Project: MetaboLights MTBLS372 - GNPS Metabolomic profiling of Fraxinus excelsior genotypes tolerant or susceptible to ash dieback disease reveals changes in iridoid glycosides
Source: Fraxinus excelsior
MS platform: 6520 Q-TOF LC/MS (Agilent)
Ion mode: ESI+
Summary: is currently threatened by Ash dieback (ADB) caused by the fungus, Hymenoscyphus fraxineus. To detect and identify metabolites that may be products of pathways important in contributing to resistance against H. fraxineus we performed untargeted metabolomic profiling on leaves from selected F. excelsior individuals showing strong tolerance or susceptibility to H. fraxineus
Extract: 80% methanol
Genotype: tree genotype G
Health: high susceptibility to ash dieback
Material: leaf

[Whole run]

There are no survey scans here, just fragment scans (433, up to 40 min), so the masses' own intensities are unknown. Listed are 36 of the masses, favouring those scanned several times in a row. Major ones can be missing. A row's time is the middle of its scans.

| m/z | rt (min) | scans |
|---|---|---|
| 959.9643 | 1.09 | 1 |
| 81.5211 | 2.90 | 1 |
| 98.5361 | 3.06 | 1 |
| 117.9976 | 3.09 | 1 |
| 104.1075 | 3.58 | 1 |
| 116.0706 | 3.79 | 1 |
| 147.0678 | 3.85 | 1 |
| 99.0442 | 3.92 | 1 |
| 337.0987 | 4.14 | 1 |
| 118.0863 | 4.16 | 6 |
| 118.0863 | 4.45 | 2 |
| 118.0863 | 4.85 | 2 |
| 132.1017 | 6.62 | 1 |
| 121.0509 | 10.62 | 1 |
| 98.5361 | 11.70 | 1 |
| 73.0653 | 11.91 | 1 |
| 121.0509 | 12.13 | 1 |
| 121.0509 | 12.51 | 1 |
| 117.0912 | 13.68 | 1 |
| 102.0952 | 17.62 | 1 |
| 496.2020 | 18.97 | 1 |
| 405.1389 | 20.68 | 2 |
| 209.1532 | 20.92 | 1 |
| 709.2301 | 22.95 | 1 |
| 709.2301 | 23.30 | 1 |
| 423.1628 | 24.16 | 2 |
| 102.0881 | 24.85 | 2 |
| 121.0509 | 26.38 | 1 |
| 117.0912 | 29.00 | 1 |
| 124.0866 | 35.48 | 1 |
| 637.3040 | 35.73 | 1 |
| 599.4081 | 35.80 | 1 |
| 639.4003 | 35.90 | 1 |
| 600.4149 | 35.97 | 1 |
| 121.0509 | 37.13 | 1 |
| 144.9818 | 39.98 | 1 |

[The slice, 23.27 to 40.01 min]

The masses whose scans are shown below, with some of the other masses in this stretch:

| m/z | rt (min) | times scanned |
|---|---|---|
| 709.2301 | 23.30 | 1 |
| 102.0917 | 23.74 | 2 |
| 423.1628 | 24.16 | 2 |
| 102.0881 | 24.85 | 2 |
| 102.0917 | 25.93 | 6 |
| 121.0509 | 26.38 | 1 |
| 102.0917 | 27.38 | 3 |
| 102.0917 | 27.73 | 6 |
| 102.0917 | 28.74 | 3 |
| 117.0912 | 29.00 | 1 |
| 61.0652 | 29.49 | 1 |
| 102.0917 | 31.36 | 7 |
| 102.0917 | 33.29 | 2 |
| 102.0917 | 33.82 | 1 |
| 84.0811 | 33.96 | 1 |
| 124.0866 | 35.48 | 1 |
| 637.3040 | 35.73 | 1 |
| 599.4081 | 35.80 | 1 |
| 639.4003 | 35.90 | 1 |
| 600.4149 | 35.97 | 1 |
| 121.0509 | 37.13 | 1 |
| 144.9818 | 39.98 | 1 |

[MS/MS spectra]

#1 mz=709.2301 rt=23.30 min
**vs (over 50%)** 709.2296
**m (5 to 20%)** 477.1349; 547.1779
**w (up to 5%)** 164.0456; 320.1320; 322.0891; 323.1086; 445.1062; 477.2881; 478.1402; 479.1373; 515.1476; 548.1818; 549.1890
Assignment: [M+Na]+ of C31H42O17; a weak lead is CC=C1C(OC2OC(CO)C(O)C(O)C2O)OC=C(C(=O)OC)C1CC(=O)OC1C(CO)OC(OCCc2ccc(O)cc2)C(O)C1O or something close to it. (p = 0.51).
Peak formulas, by exact mass:
- 709.2296 C31H42NaO17+ precursor
- 549.1890 C25H34NaO12+
- 515.1476 C24H28NaO11+
- 445.1062 C20H22NaO10+

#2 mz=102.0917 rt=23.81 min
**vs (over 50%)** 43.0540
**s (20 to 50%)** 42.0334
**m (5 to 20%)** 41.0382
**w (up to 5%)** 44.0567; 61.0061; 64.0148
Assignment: Best ion formula, uncertain: C5H12NO+. (p = 0.87).
Peak formulas, by exact mass:
- 43.0540 C3H7+ (C2H5NO lost)
- 42.0334 C2H4N+ (C3H8O lost)
- 41.0382 C3H5+ (C2H7NO lost)

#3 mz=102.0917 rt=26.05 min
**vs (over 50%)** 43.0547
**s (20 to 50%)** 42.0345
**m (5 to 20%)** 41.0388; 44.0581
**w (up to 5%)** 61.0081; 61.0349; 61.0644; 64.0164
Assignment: Best ion formula, uncertain: C5H12NO+. (p = 0.87).
Peak formulas, by exact mass:
- 43.0547 C3H7+ (C2H5NO lost)
- 42.0345 C2H4N+ (C3H8O lost)
- 41.0388 C3H5+ (C2H7NO lost)

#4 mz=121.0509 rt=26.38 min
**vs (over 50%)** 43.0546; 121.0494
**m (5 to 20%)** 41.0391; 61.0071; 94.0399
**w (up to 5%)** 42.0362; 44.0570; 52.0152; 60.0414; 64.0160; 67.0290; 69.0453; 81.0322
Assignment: The ion is C5H5N4+.

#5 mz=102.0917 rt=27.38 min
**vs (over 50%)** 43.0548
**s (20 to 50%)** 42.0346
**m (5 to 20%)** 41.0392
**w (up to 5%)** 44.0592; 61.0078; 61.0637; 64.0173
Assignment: Best ion formula, uncertain: C5H12NO+. (p = 0.87).
Peak formulas, by exact mass:
- 43.0548 C3H7+ (C2H5NO lost)
- 42.0346 C2H4N+ (C3H8O lost)
- 41.0392 C3H5+ (C2H7NO lost)

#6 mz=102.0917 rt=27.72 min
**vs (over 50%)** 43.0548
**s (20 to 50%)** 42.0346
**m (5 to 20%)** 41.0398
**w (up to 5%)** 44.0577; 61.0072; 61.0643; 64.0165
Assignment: Best ion formula, uncertain: C5H12NO+. (p = 0.87).
Peak formulas, by exact mass:
- 43.0548 C3H7+ (C2H5NO lost)
- 42.0346 C2H4N+ (C3H8O lost)

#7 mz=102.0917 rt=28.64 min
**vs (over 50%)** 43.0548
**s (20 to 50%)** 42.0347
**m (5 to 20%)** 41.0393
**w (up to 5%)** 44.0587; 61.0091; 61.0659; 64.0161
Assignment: Best ion formula, uncertain: C5H12NO+. (p = 0.87).
Peak formulas, by exact mass:
- 43.0548 C3H7+ (C2H5NO lost)
- 42.0347 C2H4N+ (C3H8O lost)
- 41.0393 C3H5+ (C2H7NO lost)

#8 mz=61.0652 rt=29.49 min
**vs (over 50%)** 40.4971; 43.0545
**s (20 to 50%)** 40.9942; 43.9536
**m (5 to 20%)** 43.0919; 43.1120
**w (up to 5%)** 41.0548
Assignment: Best ion formula, uncertain: C3H9O+. Much of the strong signal is not assigned to this ion.

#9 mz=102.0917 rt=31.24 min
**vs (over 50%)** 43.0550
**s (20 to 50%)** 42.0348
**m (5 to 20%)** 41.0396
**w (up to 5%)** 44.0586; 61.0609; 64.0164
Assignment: Best ion formula, uncertain: C5H12NO+. (p = 0.87).
Peak formulas, by exact mass:
- 43.0550 C3H7+ (C2H5NO lost)
- 42.0348 C2H4N+ (C3H8O lost)
- 41.0396 C3H5+ (C2H7NO lost)

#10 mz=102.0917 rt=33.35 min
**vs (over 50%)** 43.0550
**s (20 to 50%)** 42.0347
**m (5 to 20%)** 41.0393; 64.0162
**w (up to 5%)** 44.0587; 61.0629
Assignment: Best ion formula, uncertain: C5H12NO+. (p = 0.87).
Peak formulas, by exact mass:
- 43.0550 C3H7+ (C2H5NO lost)
- 42.0347 C2H4N+ (C3H8O lost)
- 41.0393 C3H5+ (C2H7NO lost)

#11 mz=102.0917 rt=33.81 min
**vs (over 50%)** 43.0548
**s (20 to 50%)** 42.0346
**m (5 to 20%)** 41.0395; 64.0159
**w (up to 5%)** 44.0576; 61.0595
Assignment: Best ion formula, uncertain: C5H12NO+. (p = 0.87).
Peak formulas, by exact mass:
- 43.0548 C3H7+ (C2H5NO lost)
- 42.0346 C2H4N+ (C3H8O lost)
- 41.0395 C3H5+ (C2H7NO lost)

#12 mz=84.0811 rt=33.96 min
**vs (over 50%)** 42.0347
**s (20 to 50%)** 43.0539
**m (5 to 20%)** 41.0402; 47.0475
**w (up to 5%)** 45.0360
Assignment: Likely formula C5H9N ([M+H]+, ion C5H10N+). (p = 0.88).
Possible structures for C5H9N [M+H]+ (probability):
- Isovaleronitrile, CC(C)CC#N 16%
- not listed 84%
Peak formulas, by exact mass:
- 43.0539 C3H7+ (C2H3N lost)
- 42.0347 C2H4N+ (C3H6 lost)

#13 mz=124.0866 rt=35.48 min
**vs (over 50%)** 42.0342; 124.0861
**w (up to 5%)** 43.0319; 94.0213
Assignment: Likely formula C6H9N3 ([M+H]+, ion C6H10N3+). (p = 0.79).
Possible structures for C6H9N3 [M+H]+ (probability):
- benzene-1,3,5-triamine, Nc1cc(N)cc(N)c1 31%
- 3,3'-Iminobispropanenitrile, N#CCCNCCC#N 9%
- benzene-1,2,4-triamine, Nc1ccc(N)c(N)c1 4%
- not listed 56%
Peak formulas, by exact mass:
- 124.0861 C6H10N3+ precursor
- 42.0342 C2H4N+ (C4H6N2 lost)

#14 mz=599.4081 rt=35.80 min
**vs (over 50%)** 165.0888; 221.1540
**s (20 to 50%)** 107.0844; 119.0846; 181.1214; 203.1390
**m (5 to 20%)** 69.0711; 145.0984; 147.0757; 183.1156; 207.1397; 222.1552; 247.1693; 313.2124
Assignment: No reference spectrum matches. Formula: undetermined. Small ions: 147.0757 C5H11N2O3+, 119.0846 C9H11+.

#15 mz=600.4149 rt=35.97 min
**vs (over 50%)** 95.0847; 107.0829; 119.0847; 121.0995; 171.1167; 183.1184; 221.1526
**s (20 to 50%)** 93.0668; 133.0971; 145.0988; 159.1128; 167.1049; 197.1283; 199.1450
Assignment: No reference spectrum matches. Formula: undetermined. Small ions: 171.1167 C13H15+, 119.0847 C9H11+, 95.0847 C7H11+.

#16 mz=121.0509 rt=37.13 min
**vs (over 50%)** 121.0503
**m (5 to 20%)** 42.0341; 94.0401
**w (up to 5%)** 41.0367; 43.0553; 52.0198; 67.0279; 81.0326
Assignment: Likely formula C5H4N4 ([M+H]+, ion C5H5N4+).

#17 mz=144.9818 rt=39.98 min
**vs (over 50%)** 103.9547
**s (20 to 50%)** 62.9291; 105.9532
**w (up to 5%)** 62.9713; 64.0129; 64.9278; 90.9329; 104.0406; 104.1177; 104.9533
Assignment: Reads as inorganic or metal-containing ion. (p = 0.80)

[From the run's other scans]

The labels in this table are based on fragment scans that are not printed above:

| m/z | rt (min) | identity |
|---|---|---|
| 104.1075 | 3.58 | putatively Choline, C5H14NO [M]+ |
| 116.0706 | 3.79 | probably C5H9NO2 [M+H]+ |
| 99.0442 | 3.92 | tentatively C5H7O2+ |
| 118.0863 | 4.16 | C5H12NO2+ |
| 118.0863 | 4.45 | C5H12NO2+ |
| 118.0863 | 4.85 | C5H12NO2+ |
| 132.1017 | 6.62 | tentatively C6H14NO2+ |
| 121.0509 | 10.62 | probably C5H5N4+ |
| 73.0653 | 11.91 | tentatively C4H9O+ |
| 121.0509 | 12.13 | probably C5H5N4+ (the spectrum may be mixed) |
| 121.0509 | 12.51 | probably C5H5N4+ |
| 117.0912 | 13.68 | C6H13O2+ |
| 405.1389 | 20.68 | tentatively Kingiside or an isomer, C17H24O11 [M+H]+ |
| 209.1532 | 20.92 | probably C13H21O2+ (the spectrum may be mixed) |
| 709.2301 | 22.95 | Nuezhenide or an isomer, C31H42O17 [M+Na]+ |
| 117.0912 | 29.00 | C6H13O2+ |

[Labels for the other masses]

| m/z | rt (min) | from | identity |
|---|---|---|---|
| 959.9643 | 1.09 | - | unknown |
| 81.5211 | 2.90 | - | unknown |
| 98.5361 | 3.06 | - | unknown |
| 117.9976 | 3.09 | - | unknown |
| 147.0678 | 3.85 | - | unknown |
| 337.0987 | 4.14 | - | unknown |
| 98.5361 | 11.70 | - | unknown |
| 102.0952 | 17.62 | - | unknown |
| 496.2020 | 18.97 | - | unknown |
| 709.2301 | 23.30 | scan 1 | tentatively CC=C1C(OC2OC(CO)C(O)C(O)C2O)OC=C(C(=O)OC)C1CC(=O)OC1C(CO)OC(OCCc2ccc(O)cc2)C(O)C1O or an isomer, C31H42O17 [M+Na]+ |
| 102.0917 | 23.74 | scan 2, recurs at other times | tentatively C5H12NO+ (perhaps background, or a peak's tail) |
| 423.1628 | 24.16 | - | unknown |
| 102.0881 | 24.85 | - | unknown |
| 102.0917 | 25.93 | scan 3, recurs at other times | tentatively C5H12NO+ (perhaps background, or a peak's tail) |
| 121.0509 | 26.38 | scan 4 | probably C5H5N4+ |
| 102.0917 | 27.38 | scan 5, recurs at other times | tentatively C5H12NO+ (perhaps background, or a peak's tail) |
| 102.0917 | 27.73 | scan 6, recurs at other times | tentatively C5H12NO+ (perhaps background, or a peak's tail) |
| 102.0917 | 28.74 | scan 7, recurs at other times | tentatively C5H12NO+ (perhaps background, or a peak's tail) |
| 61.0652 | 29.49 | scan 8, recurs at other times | tentatively C3H9O+ (the spectrum may be mixed) (perhaps background, or a peak's tail) |
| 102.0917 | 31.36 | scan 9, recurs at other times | tentatively C5H12NO+ (perhaps background, or a peak's tail) |
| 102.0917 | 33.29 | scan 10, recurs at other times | tentatively C5H12NO+ (perhaps background, or a peak's tail) |
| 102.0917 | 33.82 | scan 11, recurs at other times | tentatively C5H12NO+ (perhaps background, or a peak's tail) |
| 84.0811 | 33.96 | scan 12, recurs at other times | probably C5H9N [M+H]+ (perhaps background, or a peak's tail) |
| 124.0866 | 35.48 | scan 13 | probably C6H9N3 [M+H]+ |
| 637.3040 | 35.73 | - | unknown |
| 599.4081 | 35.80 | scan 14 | unknown |
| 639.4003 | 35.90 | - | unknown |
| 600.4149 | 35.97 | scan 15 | unknown |
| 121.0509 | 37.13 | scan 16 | probably C5H4N4 [M+H]+ |
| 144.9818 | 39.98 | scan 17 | probably an inorganic or metal-containing ion |